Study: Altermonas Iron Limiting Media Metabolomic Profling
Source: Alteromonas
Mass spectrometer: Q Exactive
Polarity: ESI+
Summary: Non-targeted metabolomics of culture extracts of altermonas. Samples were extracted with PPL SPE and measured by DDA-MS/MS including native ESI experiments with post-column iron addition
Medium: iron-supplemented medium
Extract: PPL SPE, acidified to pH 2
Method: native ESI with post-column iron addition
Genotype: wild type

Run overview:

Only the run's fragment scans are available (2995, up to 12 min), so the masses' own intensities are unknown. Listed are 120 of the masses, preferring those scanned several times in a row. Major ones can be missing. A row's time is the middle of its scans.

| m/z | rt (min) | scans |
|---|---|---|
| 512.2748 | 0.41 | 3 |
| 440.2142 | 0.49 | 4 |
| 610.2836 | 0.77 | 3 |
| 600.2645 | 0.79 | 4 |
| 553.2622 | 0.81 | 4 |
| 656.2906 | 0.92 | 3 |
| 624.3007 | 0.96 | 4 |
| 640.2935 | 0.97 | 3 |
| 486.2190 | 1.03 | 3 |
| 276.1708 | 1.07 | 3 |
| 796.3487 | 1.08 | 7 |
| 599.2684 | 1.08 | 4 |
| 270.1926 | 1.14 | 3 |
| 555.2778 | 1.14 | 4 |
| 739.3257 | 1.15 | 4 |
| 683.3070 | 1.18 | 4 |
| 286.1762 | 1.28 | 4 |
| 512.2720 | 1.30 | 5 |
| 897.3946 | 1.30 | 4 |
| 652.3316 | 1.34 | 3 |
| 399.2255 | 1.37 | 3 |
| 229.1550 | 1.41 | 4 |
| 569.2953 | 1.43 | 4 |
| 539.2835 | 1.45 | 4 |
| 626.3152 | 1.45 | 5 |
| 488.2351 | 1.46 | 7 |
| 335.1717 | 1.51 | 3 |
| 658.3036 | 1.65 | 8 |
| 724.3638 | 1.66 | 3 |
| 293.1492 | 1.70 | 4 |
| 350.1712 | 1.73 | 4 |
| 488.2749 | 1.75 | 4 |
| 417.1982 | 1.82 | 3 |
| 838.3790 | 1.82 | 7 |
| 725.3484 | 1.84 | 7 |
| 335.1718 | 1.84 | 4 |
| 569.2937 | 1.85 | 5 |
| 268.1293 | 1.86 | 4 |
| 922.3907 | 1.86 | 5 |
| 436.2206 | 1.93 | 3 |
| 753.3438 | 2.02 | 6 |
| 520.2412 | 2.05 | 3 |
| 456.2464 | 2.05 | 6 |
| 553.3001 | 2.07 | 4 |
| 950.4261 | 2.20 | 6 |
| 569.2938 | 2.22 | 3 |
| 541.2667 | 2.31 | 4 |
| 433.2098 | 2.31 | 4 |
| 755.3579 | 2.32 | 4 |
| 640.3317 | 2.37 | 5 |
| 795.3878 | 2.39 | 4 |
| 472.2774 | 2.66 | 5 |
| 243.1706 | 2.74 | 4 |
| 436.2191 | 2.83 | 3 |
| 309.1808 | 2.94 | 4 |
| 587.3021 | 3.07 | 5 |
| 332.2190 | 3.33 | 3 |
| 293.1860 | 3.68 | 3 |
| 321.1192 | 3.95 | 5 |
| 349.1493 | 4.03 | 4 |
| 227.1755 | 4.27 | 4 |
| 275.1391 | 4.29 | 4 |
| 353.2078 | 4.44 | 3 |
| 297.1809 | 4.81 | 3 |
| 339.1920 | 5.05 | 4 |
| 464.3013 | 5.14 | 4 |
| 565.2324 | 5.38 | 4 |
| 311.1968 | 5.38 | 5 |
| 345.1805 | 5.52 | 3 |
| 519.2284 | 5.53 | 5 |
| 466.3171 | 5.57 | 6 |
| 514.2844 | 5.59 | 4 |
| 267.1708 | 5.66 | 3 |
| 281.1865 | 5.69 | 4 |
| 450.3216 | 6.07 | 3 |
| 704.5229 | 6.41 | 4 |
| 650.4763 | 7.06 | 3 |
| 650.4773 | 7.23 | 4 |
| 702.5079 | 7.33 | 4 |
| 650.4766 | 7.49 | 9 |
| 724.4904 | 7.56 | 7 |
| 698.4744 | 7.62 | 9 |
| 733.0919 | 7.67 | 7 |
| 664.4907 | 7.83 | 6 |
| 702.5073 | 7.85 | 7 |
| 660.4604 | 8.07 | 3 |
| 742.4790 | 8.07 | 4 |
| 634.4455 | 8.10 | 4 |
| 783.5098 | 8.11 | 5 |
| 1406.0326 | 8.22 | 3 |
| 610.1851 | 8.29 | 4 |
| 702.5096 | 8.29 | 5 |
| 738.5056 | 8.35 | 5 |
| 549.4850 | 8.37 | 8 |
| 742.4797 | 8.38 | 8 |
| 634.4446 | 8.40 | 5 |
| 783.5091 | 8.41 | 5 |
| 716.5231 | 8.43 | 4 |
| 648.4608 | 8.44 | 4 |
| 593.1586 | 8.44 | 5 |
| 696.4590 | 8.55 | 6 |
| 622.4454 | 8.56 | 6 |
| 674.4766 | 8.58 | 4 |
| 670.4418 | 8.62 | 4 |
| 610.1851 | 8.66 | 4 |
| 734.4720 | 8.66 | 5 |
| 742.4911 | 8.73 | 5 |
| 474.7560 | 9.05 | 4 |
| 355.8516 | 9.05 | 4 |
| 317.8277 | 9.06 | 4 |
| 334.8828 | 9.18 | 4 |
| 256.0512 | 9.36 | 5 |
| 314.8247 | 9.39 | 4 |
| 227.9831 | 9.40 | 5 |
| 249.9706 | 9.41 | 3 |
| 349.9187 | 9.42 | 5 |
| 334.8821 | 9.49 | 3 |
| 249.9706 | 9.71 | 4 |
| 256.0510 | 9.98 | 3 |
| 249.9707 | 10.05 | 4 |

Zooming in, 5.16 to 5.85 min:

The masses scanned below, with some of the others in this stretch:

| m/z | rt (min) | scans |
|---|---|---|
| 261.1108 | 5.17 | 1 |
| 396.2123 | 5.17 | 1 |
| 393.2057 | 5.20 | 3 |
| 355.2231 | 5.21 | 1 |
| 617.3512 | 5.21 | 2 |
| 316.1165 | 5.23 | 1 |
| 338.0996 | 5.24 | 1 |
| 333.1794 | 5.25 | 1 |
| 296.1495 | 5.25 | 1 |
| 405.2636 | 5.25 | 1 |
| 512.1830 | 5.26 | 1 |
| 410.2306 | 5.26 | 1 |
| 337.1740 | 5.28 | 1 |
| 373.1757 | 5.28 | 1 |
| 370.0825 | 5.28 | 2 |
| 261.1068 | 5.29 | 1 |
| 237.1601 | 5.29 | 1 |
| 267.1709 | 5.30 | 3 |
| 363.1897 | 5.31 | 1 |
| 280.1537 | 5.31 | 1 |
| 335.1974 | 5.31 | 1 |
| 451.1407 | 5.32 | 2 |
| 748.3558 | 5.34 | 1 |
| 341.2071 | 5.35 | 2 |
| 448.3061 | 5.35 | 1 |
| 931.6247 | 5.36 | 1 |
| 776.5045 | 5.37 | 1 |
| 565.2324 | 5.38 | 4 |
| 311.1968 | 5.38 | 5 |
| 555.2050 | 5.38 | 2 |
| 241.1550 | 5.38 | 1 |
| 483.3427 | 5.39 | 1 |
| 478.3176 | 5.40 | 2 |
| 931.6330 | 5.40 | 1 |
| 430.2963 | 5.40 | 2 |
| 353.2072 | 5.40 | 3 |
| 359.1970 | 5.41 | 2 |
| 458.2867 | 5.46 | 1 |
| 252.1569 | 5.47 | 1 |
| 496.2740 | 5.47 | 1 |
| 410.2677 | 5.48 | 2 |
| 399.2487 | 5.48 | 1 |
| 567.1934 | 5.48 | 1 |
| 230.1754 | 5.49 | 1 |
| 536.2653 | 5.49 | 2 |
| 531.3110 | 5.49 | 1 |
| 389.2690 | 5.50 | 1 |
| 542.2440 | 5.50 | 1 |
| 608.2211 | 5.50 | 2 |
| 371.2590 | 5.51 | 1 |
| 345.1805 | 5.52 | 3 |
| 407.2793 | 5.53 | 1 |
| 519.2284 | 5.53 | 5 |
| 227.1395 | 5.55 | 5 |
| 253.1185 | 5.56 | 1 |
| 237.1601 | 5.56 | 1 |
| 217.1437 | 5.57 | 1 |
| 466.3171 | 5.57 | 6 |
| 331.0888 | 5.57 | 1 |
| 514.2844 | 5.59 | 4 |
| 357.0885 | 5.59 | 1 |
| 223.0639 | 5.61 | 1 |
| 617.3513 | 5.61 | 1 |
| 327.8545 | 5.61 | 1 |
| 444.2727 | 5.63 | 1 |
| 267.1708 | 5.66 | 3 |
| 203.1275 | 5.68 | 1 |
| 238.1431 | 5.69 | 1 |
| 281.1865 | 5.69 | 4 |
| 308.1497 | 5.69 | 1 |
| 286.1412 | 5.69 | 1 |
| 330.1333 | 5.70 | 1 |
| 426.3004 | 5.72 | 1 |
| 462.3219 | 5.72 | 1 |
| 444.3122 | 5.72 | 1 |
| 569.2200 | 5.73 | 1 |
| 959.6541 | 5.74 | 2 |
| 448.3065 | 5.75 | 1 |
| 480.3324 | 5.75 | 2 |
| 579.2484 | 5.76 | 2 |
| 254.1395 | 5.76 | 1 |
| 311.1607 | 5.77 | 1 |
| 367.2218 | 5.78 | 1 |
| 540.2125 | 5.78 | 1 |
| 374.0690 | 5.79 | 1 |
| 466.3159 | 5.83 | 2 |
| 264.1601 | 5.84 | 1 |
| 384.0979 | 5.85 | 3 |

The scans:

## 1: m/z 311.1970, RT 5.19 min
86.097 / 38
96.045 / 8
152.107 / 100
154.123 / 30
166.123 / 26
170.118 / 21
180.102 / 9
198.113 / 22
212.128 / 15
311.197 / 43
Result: Ion formula C16H27N2O4+; adduct and structure open. Estimated probability 0.98.
Fragment ions: 311.197 precursor; 212.128 C11H18NO3+ (loss of C5H9NO); 198.113 C10H16NO3+; 180.102 C10H14NO2+; 170.118 C9H16NO2+; 166.123 C10H16NO+; 154.123 C9H16NO+; 152.107 C9H14NO+; 96.045 C5H6NO+; 86.097 C5H12N+

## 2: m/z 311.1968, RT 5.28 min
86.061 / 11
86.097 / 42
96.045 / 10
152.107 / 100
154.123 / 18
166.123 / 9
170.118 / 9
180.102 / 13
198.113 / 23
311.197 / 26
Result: Ion formula C16H27N2O4+; adduct and structure open. Estimated probability 0.98.
Fragment ions: 311.197 precursor; 198.113 C10H16NO3+; 180.102 C10H14NO2+; 170.118 C9H16NO2+; 166.123 C10H16NO+; 154.123 C9H16NO+; 152.107 C9H14NO+; 96.045 C5H6NO+; 86.097 C5H12N+; 86.061 C4H8NO+

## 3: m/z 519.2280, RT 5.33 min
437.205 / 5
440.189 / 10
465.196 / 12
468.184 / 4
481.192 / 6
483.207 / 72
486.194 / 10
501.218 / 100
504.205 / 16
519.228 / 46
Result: Precursor loses H2O to 501.218, 2 H2O to 483.207, 3 H2O to 465.196. Ranked ion formulas (unconfirmed): C33H31N2O4+ 0.85. If right, neutral C33H30N2O4, [M+H]+. If C33H31N2O4+: peaks explained: 501.218 C33H29N2O3+, 483.207 C33H27N2O2+, 465.196 C33H25N2O+. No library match.

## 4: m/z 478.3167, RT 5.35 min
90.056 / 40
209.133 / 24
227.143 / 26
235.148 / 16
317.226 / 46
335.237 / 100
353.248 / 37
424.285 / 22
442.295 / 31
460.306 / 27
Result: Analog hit: Ala-CA | CC(NC(=O)CCC(C)C1CCC2C3C(O)CC4CC(O)CCC4(C)C3CC(O)C12C)C(=O)O | [M+H]+ | delta -2.0157 | -H2. Likely C27H43NO6, observed as [M+H]+. The scaffold is a hypothesis.
Fragment ions: 460.306 C27H42NO5+ (loss of H2O); 442.295 C27H40NO4+ (loss of 2 H2O); 424.285 C27H38NO3+ (loss of 3 H2O); 335.237 C24H31O+; 317.226 C24H29+; 235.148 C18H19+; 227.143 C16H19O+; 209.133 C16H17+; 90.056 C3H8NO2+

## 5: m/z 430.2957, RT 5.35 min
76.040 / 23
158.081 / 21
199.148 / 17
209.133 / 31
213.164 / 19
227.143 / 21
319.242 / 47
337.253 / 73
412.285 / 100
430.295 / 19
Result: Ion formula C26H40NO4+; adduct and structure open. Estimated probability 1.00.
Fragment ions: 430.295 precursor; 412.285 C26H38NO3+ (loss of H2O); 337.253 C24H33O+ (loss of C2H7NO3); 319.242 C24H31+; 227.143 C16H19O+; 213.164 C16H21+; 209.133 C16H17+; 199.148 C15H19+; 158.081 C7H12NO3+; 76.040 C2H6NO2+

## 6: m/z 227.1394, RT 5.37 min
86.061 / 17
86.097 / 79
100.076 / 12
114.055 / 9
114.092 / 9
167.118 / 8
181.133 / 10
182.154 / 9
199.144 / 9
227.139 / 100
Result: Ion formula C11H19N2O3+; adduct and structure open. Estimated probability 1.00.
Fragment ions: 227.139 precursor; 199.144 C10H19N2O2+ (loss of CO); 181.133 C10H17N2O+ (loss of CH2O2); 167.118 C9H15N2O+ (loss of C2H4O2); 114.092 C6H12NO+; 114.055 C5H8NO2+; 100.076 C5H10NO+; 86.097 C5H12N+; 86.061 C4H8NO+

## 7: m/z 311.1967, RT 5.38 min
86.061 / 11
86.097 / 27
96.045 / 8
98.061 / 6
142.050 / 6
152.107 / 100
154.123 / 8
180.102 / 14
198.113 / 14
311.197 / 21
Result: Ion formula C16H27N2O4+; adduct and structure open. Estimated probability 0.98.
Fragment ions: 311.197 precursor; 198.113 C10H16NO3+; 180.102 C10H14NO2+; 154.123 C9H16NO+; 152.107 C9H14NO+; 142.050 C6H8NO3+; 98.061 C5H8NO+; 96.045 C5H6NO+; 86.097 C5H12N+; 86.061 C4H8NO+

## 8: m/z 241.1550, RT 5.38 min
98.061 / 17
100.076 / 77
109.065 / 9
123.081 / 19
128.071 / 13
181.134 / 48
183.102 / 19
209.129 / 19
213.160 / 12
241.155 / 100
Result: C12H21N2O3+; most likely C12H20N2O3 as [M+H]+. No structure assigned. Estimated probability 0.83.
Fragment ions: 241.155 precursor; 213.160 C11H21N2O2+ (loss of CO); 209.129 C11H17N2O2+ (loss of CH4O); 183.102 C10H15O3+ (loss of C2H6N2); 181.134 C10H17N2O+ (loss of C2H4O2); 128.071 C6H10NO2+; 123.081 C8H11O+; 109.065 C7H9O+; 100.076 C5H10NO+; 98.061 C5H8NO+
Candidates for C12H20N2O3 [M+H]+, with the chance of each: Gallaecimonamide B, COC12CCCN1C(=O)C(CC(C)C)NC2=O (21%); Methylcordysinin A, COC1CCC2C(=O)NC(CC(C)C)C(=O)N12 (13%); something else (66%)

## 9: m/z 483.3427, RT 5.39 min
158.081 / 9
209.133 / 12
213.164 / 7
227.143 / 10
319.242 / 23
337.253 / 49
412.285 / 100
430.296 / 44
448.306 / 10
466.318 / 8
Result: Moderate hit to glycocholic acid, CC(CCC(=O)NCC(=O)O)C1CCC2C3C(O)CC4CC(O)CCC4(C)C3CC(O)C12C; C26H43NO6 as [M+NH4]+. The formula is firmer than the structure.
Fragment ions: 430.296 C26H40NO4+ (loss of 2 H2O + NH3); 412.285 C26H38NO3+; 337.253 C24H33O+; 319.242 C24H31+; 227.143 C16H19O+; 213.164 C16H21+; 209.133 C16H17+; 158.081 C7H12NO3+

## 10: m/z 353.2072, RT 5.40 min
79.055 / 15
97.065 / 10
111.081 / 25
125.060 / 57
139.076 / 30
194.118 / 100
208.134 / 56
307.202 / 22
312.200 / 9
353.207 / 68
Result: Ion formula C18H29N2O5+; adduct and structure open. Estimated probability 0.99.
Fragment ions: 353.207 precursor; 307.202 C17H27N2O3+ (loss of CH2O2); 208.134 C12H18NO2+; 194.118 C11H16NO2+; 139.076 C8H11O2+; 125.060 C7H9O2+; 111.081 C7H11O+; 97.065 C6H9O+; 79.055 C6H7+

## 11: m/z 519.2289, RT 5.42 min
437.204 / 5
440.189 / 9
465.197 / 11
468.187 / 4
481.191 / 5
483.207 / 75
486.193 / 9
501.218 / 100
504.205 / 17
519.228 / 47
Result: Precursor ion composition C20H39O15+; no structure assigned.
Fragment ions: 519.228 precursor; 501.218 C20H37O14+ (loss of H2O); 483.207 C20H35O13+ (loss of 2 H2O); 465.197 C20H33O12+ (loss of 3 H2O)

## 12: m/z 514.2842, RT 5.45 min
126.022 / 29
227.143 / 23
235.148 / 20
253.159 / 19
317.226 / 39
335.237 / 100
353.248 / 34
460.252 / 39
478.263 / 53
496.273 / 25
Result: Ion formula C26H44NO7S+; adduct and structure open. Estimated probability 1.00.
Fragment ions: 496.273 C26H42NO6S+ (loss of H2O); 478.263 C26H40NO5S+ (loss of 2 H2O); 460.252 C26H38NO4S+ (loss of 3 H2O); 353.248 C24H33O2+; 335.237 C24H31O+; 317.226 C24H29+; 253.159 C18H21O+; 235.148 C18H19+; 227.143 C16H19O+; 126.022 C2H8NO3S+

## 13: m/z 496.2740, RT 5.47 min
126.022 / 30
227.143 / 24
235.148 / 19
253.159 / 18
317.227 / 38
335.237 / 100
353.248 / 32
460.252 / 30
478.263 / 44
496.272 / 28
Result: Ion formula C26H42NO6S+; adduct and structure open. Estimated probability 1.00.
Fragment ions: 496.272 precursor; 478.263 C26H40NO5S+ (loss of H2O); 460.252 C26H38NO4S+ (loss of 2 H2O); 353.248 C24H33O2+; 335.237 C24H31O+; 317.227 C24H29+; 253.159 C18H21O+; 235.148 C18H19+; 227.143 C16H19O+; 126.022 C2H8NO3S+

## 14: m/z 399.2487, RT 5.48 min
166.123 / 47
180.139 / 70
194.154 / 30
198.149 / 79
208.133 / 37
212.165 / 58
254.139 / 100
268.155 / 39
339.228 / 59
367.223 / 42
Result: C20H35N2O6+; most likely C20H34N2O6 as [M+H]+. No structure assigned. Estimated probability 0.97.
Fragment ions: 367.223 C19H31N2O5+ (loss of CH4O); 339.228 C18H31N2O4+ (loss of C2H4O2); 268.155 C14H22NO4+; 254.139 C13H20NO4+; 212.165 C12H22NO2+; 208.133 C12H18NO2+; 198.149 C11H20NO2+; 194.154 C12H20NO+; 180.139 C11H18NO+; 166.123 C10H16NO+

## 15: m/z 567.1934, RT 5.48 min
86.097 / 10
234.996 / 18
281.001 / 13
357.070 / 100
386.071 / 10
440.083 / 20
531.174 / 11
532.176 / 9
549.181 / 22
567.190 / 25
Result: Precursor loses 2 H2O to 531.174. Fragments with one fitting formula: 86.097 C5H12N+. Ranked ion formulas (unconfirmed): C24H31N4O12+ 0.29. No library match.

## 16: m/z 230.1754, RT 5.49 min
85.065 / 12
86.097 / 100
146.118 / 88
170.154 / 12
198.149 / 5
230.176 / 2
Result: C12H24NO3+; most likely C12H23NO3 as [M+H]+. No structure assigned. Estimated probability 0.99.
Fragment ions: 230.176 precursor; 198.149 C11H20NO2+ (loss of CH4O); 170.154 C10H20NO+ (loss of C2H4O2); 146.118 C7H16NO2+ (loss of C5H8O); 86.097 C5H12N+; 85.065 C5H9O+
Candidates for C12H23NO3 [M+H]+, with the chance of each: methyl 4-methyl-2-(pentanoylamino)pentanoate, CCCCC(=O)NC(CC(C)C)C(=O)OC (10%); something else (90%)

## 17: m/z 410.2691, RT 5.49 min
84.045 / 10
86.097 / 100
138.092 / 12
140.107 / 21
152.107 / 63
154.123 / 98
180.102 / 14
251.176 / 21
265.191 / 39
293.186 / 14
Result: Fragments with one fitting formula: 154.123 C9H16NO+, 152.107 C9H14NO+, 140.107 C8H14NO+, 138.092 C8H12NO+, 86.097 C5H12N+. Formula: undetermined. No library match.

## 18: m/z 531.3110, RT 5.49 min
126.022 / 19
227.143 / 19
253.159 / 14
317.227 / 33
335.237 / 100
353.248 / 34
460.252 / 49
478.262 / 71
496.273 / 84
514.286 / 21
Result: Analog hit: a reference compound | CC(CCC(=O)O)C1CCC2C3C(O)CC4CC(NCCS(=O)(=O)O)CCC4(C)C3CC(O)C12C | [M+NH4]+ | delta -2.0157 | -H2. Likely C26H43NO7S, observed as [M+NH4]+. The scaffold is a hypothesis.
Fragment ions: 514.286 C26H44NO7S+ (loss of NH3); 496.273 C26H42NO6S+ (loss of H2O + NH3); 478.262 C26H40NO5S+ (loss of 2 H2O + NH3); 460.252 C26H38NO4S+; 227.143 C16H19O+; 126.022 C2H8NO3S+

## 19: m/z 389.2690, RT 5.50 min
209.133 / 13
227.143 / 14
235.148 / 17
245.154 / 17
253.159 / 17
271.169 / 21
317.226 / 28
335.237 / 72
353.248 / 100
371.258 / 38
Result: Ion formula C24H37O4+; adduct and structure open. Estimated probability 1.00.
Fragment ions: 371.258 C24H35O3+ (loss of H2O); 353.248 C24H33O2+ (loss of 2 H2O); 335.237 C24H31O+ (loss of 3 H2O); 317.226 C24H29+; 271.169 C18H23O2+; 245.154 C16H21O2+; 227.143 C16H19O+; 209.133 C16H17+

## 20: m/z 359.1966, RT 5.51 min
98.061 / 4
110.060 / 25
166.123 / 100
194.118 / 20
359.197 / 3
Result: Best formula C20H26N2O4 as [M+H]+; not identified further.
Fragment ions: 359.197 precursor; 194.118 C11H16NO2+; 166.123 C10H16NO+; 110.060 C6H8NO+

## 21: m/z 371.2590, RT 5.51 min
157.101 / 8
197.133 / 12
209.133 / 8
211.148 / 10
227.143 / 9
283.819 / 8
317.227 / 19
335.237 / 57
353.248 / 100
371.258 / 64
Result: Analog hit: 12-Ketolithocholic acid | CC(CCC(=O)O)C1CCC2C3CCC4CC(O)CCC4(C)C3CC(=O)C12C | [M+H-H2O]+ | delta -2.0157 | -H2. Ion formula C24H35O3+. Treat the relationship as a lead only.
Fragment ions: 371.258 precursor; 353.248 C24H33O2+ (loss of H2O); 335.237 C24H31O+ (loss of 2 H2O); 317.227 C24H29+ (loss of 3 H2O); 227.143 C16H19O+; 211.148 C16H19+; 209.133 C16H17+; 197.133 C15H17+; 157.101 C12H13+

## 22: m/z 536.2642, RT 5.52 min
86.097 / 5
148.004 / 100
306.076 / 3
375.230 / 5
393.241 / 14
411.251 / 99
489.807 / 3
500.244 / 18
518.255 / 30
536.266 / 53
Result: Comes out with scan 18, and the two masses fit one molecule, C26H43NO7S, as [M+NH4]+ there and [M+Na]+ here. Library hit: CC(CCC(=O)NCCS(=O)(=O)O)C1CCC2C3C(O)CC4CC(=O)CCC4(C)C3CC(O)C12C; C26H43NO7S; [M+Na]+.
Fragment ions: 536.266 precursor; 411.251 C24H36NaO4+

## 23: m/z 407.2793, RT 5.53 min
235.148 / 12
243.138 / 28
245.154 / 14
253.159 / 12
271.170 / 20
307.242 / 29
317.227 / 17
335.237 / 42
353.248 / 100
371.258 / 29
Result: Neutral formula C24H38O5 ([M+H]+); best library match 3-alpha-7-beta-12-keto, SMILES CC(CCC(=O)O)C1CCC2C3C(O)CC4CC(O)CCC4(C)C3CC(=O)C12C.
Fragment ions: 371.258 C24H35O3+ (loss of 2 H2O); 353.248 C24H33O2+ (loss of 3 H2O); 335.237 C24H31O+; 317.227 C24H29+; 307.242 C23H31+; 245.154 C16H21O2+

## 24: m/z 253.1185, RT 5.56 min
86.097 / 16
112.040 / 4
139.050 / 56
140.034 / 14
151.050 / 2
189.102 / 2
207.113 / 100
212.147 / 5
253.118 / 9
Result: C12H17N2O4+; most likely C12H16N2O4 as [M+H]+. No structure assigned. Estimated probability 0.96.
Fragment ions: 253.118 precursor; 207.113 C11H15N2O2+ (loss of CH2O2); 140.034 C6H6NO3+; 139.050 C6H7N2O2+; 112.040 C5H6NO2+; 86.097 C5H12N+
Candidates for C12H16N2O4 [M+H]+, with the chance of each: CCC(C)C(NC(=O)c1ncccc1O)C(=O)O (16%); something else (84%)

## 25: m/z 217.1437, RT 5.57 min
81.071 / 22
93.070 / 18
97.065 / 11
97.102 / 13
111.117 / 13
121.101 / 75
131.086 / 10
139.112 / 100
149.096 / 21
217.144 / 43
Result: Formula C11H20O4, ion [M+H]+. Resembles 10-Methoxy-10-oxodecanoic acid (COC(=O)CCCCCCCCC(=O)O) but not peak for peak; possibly an isomer.
Fragment ions: 217.144 precursor; 149.096 C10H13O+; 139.112 C9H15O+ (loss of C2H6O3); 131.086 C10H11+; 121.101 C9H13+; 111.117 C8H15+; 97.102 C7H13+; 97.065 C6H9O+; 93.070 C7H9+; 81.071 C6H9+

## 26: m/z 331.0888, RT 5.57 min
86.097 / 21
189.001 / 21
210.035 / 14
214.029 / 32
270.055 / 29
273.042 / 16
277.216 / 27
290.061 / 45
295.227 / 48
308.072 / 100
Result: Fragments with one fitting formula: 86.097 C5H12N+. Formula: undetermined. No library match.

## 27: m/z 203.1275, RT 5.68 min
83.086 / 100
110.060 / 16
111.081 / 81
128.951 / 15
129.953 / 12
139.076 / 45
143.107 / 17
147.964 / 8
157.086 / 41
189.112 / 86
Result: C10H19O4+; most likely C10H18O4 as [M+H]+. No structure assigned. Estimated probability 0.97.
Fragment ions: 189.112 C9H17O4+ (loss of CH2); 157.086 C8H13O3+ (loss of C2H6O); 143.107 C8H15O2+ (loss of C2H4O2); 139.076 C8H11O2+; 111.081 C7H11O+ (loss of C3H8O3); 83.086 C6H11+
Candidates for C10H18O4 [M+H]+, with the chance of each: 8-ethoxy-8-oxooctanoic acid, CCOC(=O)CCCCCCC(=O)O (18%); Dimethyl suberate, COC(=O)CCCCCCC(=O)OC (13%); Sebacic acid, O=C(O)CCCCCCCCC(=O)O (9%); COC(=O)CCCCCCCC(=O)O (8%); something else (52%)

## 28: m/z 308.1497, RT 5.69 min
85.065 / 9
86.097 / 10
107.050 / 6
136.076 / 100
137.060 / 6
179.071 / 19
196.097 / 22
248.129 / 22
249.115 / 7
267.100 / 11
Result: C16H22NO5+; most likely C16H21NO5 as [M+H]+. No structure assigned. Estimated probability 0.99.
Fragment ions: 248.129 C14H18NO3+ (loss of C2H4O2); 196.097 C10H14NO3+; 179.071 C10H11O3+; 137.060 C8H9O2+; 136.076 C8H10NO+; 107.050 C7H7O+; 86.097 C5H12N+; 85.065 C5H9O+

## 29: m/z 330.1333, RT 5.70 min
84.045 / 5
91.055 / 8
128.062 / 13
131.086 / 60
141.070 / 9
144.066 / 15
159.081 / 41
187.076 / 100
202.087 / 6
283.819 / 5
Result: Ranked ion formulas (unconfirmed): C18H20NO5+ 0.89. If right, neutral C18H19NO5, [M+H]+. If C18H20NO5+: assigned product ions: 202.087 C12H12NO2+, 187.076 C12H11O2+, 159.081 C11H11O+, 144.066 C6H10NO3+, 141.070 C11H9+, 131.086 C10H11+, 91.055 C7H7+, 84.045 C4H6NO+. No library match.

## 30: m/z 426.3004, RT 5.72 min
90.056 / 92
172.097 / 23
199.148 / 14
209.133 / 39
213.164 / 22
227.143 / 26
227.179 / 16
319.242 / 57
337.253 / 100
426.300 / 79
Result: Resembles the [M+H-2H2O]+ spectrum of Ala-DCA (CC(NC(=O)CCC(C)C1CCC2C3CCC4CC(O)CCC4(C)C3CC(O)C12C)C(=O)O, m/z 428.3159); the precursor differs by -H2. Ion formula C27H40NO3+. The scaffold is a hypothesis.
Fragment ions: 426.300 precursor; 337.253 C24H33O+ (loss of C3H7NO2); 319.242 C24H31+; 227.179 C17H23+; 227.143 C16H19O+; 213.164 C16H21+; 209.133 C16H17+; 199.148 C15H19+; 172.097 C8H14NO3+; 90.056 C3H8NO2+

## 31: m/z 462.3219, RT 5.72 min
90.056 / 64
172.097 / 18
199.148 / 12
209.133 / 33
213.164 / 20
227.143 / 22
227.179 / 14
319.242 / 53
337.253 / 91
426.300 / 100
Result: [M+H-H2O]+, C27H45NO6, C1C2C(C(O)CC3CC(O)CCC32C)C2CCC(C(C)CCC(=O)NC(C)C(=O)O)C2(C)C1O, Ala-CA [level 2].
Fragment ions: 426.300 C27H40NO3+ (loss of 2 H2O); 337.253 C24H33O+; 319.242 C24H31+; 227.179 C17H23+; 227.143 C16H19O+; 213.164 C16H21+; 209.133 C16H17+; 199.148 C15H19+; 172.097 C8H14NO3+; 90.056 C3H8NO2+

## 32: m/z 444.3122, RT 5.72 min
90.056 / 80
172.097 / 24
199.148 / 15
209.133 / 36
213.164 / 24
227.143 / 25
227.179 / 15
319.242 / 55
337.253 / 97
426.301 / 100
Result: Appears at about the same time as scan 31, and the two masses fit one molecule, C27H45NO6, as [M+H-H2O]+ there and [M+H-2H2O]+ here. So this ion is probably C27H42NO4+.
Fragment ions: 426.301 C27H40NO3+ (loss of H2O); 337.253 C24H33O+; 319.242 C24H31+; 227.179 C17H23+; 227.143 C16H19O+; 213.164 C16H21+; 209.133 C16H17+; 199.148 C15H19+; 172.097 C8H14NO3+; 90.056 C3H8NO2+

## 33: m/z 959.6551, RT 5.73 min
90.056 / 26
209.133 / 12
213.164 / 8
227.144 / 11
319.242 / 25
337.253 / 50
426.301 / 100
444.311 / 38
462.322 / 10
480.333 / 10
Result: Appears at about the same time as scan 31, and together they fit one molecule, C27H45NO6, as [M+H-H2O]+ there and [2M+H]+ here. So this ion is probably C54H91N2O12+.
Fragment ions: 480.333 C27H46NO6+; 462.322 C27H44NO5+; 444.311 C27H42NO4+; 426.301 C27H40NO3+; 337.253 C24H33O+; 319.242 C24H31+; 227.144 C16H19O+; 213.164 C16H21+; 209.133 C16H17+; 90.056 C3H8NO2+
Candidates for C27H45NO6 [2M+H]+, with the chance of each: Ala-CA, CC(NC(=O)CCC(C)C1CCC2C3C(O)CC4CC(O)CCC4(C)C3CC(O)C12C)C(=O)O (20%); Cholylsarcosine, CC(CCC(=O)N(C)CC(=O)O)C1CCC2C3C(O)CC4CC(O)CCC4(C)C3CC(O)C12C (5%); something else (75%)

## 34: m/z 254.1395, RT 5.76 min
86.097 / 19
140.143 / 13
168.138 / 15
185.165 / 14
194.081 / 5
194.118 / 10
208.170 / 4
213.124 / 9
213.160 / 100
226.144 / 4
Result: Precursor loses C3H2O3 to 168.138. Fragments with one fitting formula: 168.138 C10H18NO+, 140.143 C9H18N+, 86.097 C5H12N+. Formula: undetermined. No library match.

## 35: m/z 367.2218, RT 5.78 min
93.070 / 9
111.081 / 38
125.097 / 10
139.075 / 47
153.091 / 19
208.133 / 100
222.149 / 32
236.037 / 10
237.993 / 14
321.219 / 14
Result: C19H31N2O5+; most likely C19H30N2O5 as [M+H]+. No structure assigned. Estimated probability 0.83. Likely class: Carboxylic acids and derivatives.
Fragment ions: 222.149 C13H20NO2+; 208.133 C12H18NO2+; 153.091 C9H13O2+; 139.075 C8H11O2+; 125.097 C8H13O+; 111.081 C7H11O+; 93.070 C7H9+

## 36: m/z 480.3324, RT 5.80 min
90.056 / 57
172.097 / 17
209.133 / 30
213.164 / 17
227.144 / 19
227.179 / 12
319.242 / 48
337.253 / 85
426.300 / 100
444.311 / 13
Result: Comes out with scan 31, and the two masses fit one molecule, C27H45NO6, as [M+H-H2O]+ there and [M+H]+ here. Neutral formula C27H45NO6 ([M+H]+); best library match Ala-CA, SMILES CC(CCC(=O)NC(C)C(=O)O)C1CCC2C3C(O)CC4CC(O)CCC4(C)C3CC(O)C12C.
Fragment ions: 444.311 C27H42NO4+ (loss of 2 H2O); 426.300 C27H40NO3+ (loss of 3 H2O); 337.253 C24H33O+; 319.242 C24H31+; 227.179 C17H23+; 227.144 C16H19O+; 213.164 C16H21+; 209.133 C16H17+; 172.097 C8H14NO3+; 90.056 C3H8NO2+

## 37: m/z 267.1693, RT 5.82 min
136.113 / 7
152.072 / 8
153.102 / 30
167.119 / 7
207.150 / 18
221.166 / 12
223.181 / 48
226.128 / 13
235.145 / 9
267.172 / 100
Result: Best ion formula, uncertain: C14H23N2O3+. A better scan would help confirm this. Estimated probability 0.82.
Fragment ions: 267.172 precursor; 223.181 C13H23N2O+ (loss of CO2); 207.150 C12H19N2O+ (loss of C2H4O2); 167.119 C9H15N2O+; 153.102 C8H13N2O+; 152.072 C8H10NO2+; 136.113 C9H14N+

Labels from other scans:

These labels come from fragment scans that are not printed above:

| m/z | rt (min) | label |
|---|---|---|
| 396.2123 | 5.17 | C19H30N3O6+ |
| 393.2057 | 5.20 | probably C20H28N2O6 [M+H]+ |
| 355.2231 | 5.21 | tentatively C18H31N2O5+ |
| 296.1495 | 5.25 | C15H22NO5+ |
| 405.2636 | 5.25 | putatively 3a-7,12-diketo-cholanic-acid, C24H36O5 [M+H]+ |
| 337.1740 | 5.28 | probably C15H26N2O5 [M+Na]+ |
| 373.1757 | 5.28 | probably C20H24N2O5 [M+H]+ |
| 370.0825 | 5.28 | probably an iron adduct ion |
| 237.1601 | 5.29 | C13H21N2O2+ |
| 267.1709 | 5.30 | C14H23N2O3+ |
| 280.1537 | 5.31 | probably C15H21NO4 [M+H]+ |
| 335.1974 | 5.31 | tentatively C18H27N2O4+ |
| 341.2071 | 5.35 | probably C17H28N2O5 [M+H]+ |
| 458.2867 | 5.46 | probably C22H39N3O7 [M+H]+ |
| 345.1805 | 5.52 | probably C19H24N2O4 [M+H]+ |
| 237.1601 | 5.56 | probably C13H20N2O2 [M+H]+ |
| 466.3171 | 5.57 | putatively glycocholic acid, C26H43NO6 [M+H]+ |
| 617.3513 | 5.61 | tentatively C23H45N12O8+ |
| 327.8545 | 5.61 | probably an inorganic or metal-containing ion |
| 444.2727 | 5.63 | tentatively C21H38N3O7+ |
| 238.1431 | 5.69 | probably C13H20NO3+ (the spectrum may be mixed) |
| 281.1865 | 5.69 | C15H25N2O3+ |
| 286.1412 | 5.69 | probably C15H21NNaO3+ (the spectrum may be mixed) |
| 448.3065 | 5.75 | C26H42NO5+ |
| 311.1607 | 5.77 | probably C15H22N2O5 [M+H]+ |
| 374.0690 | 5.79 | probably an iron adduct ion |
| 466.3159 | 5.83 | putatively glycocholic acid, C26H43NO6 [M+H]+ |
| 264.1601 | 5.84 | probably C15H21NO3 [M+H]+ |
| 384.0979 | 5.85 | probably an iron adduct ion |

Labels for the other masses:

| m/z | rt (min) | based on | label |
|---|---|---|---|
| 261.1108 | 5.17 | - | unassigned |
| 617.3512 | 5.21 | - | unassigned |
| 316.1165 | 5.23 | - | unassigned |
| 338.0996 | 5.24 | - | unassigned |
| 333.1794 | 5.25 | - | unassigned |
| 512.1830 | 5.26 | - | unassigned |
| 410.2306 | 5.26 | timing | probably [M+NH4]+ of the molecule that gives 393.2057 (C20H28N2O6) |
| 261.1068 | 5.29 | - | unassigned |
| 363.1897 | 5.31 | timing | probably [M+Na]+ of the molecule that gives 341.2071 (C17H28N2O5) |
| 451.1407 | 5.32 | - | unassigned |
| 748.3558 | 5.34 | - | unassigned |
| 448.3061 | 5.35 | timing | probably [M+H-H2O]+ of the molecule that gives 483.3427 (tentatively glycocholic acid or an isomer) |
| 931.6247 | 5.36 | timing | probably [2M+H]+ of the molecule that gives 483.3427 (tentatively glycocholic acid or an isomer) |
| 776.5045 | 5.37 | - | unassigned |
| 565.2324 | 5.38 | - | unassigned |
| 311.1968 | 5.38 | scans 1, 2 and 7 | C16H27N2O4+ |
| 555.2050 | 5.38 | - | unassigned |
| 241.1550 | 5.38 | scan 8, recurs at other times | probably C12H20N2O3 [M+H]+ (perhaps background, or a peak's tail) |
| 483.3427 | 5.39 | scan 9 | tentatively glycocholic acid or an isomer, C26H43NO6 [M+NH4]+ |
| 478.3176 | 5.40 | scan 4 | probably C27H43NO6 [M+H]+ |
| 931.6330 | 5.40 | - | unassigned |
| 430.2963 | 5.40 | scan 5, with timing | probably [M+H-2H2O]+ of the molecule that gives 483.3427 (tentatively glycocholic acid or an isomer) |
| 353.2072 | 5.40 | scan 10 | C18H29N2O5+ |
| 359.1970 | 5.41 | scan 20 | probably C20H26N2O4 [M+H]+ |
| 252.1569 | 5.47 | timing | probably [M+Na]+ of the molecule that gives 230.1754 (C12H23NO3) |
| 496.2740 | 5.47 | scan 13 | C26H42NO6S+ |
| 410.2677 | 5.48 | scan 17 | unassigned |
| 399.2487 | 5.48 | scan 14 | probably C20H34N2O6 [M+H]+ |
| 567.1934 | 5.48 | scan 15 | unassigned |
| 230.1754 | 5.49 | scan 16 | probably C12H23NO3 [M+H]+ |
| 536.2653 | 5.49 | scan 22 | putatively CC(CCC(=O)NCCS(=O)(=O)O)C1CCC2C3C(O)CC4CC(=O)CCC4(C)C3CC(O)C12C, C26H43NO7S [M+Na]+ |
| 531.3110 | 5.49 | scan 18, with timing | probably [M+NH4]+ of the molecule that gives 536.2653 (C26H43NO7S) |
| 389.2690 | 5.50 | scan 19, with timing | probably [M+H-H2O]+ of the molecule that gives 407.2793 (putatively 3-alpha-7-beta-12-keto) |
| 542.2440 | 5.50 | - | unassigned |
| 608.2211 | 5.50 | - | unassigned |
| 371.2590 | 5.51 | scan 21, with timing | probably [M+H-2H2O]+ of the molecule that gives 407.2793 (putatively 3-alpha-7-beta-12-keto) |
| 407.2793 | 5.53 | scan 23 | putatively 3-alpha-7-beta-12-keto, C24H38O5 [M+H]+ |
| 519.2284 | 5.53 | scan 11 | C20H39O15+ |
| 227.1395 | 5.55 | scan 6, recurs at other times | C11H19N2O3+ (perhaps background, or a peak's tail) |
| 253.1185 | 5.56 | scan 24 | probably C12H16N2O4 [M+H]+ |
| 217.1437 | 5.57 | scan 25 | tentatively 10-Methoxy-10-oxodecanoic acid or an isomer, C11H20O4 [M+H]+, usually a lab contaminant |
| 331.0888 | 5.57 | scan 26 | unassigned |
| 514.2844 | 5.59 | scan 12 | C26H44NO7S+ |
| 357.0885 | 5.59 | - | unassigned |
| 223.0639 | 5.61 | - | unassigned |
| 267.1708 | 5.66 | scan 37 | tentatively C14H23N2O3+ |
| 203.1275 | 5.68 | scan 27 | probably C10H18O4 [M+H]+ |
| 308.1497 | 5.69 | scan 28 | probably C16H21NO5 [M+H]+ |
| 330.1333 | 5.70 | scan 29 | unassigned |
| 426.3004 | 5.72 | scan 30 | C27H40NO3+ |
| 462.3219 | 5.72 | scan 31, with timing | probably [M+H-H2O]+ of the molecule that gives 480.3324 (putatively Ala-CA) |
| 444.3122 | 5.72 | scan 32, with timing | probably [M+H-2H2O]+ of the molecule that gives 480.3324 (putatively Ala-CA) |
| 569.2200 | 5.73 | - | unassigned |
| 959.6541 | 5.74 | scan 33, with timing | probably [2M+H]+ of the molecule that gives 480.3324 (putatively Ala-CA) |
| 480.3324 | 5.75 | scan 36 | putatively Ala-CA, C27H45NO6 [M+H]+ |
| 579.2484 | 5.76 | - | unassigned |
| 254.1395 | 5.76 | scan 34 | unassigned |
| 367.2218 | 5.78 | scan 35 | probably C19H30N2O5 [M+H]+ |
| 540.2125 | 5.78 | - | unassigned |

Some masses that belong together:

- At 5.20 min, 2 masses probably come from one molecule, C20H28N2O6: 393.2057 [M+H]+ and 410.2306 [M+NH4]+.
- At 5.35 min, 2 masses probably come from one molecule, C17H28N2O5: 341.2071 [M+H]+ and 363.1897 [M+Na]+.
- At 5.39 min, 4 masses probably come from one molecule, tentatively glycocholic acid or an isomer (C26H43NO6): 483.3427 [M+NH4]+, 448.3061 [M+H-H2O]+, 430.2963 [M+H-2H2O]+ and 931.6247 [2M+H]+.
- At 5.49 min, 2 masses probably come from one molecule, C12H23NO3: 230.1754 [M+H]+ and 252.1569 [M+Na]+.
- At 5.49 min, 2 masses probably come from one molecule, putatively CC(CCC(=O)NCCS(=O)(=O)O)C1CCC2C3C(O)CC4CC(=O)CCC4(C)C3CC(O)C12C (C26H43NO7S): 536.2653 [M+Na]+ and 531.3110 [M+NH4]+.
- At 5.53 min, 3 masses probably come from one molecule, putatively 3-alpha-7-beta-12-keto (C24H38O5): 407.2793 [M+H]+, 389.2690 [M+H-H2O]+ and 371.2590 [M+H-2H2O]+.
- At 5.75 min, 4 masses probably come from one molecule, putatively Ala-CA (C27H45NO6): 480.3324 [M+H]+, 462.3219 [M+H-H2O]+, 444.3122 [M+H-2H2O]+ and 959.6541 [2M+H]+.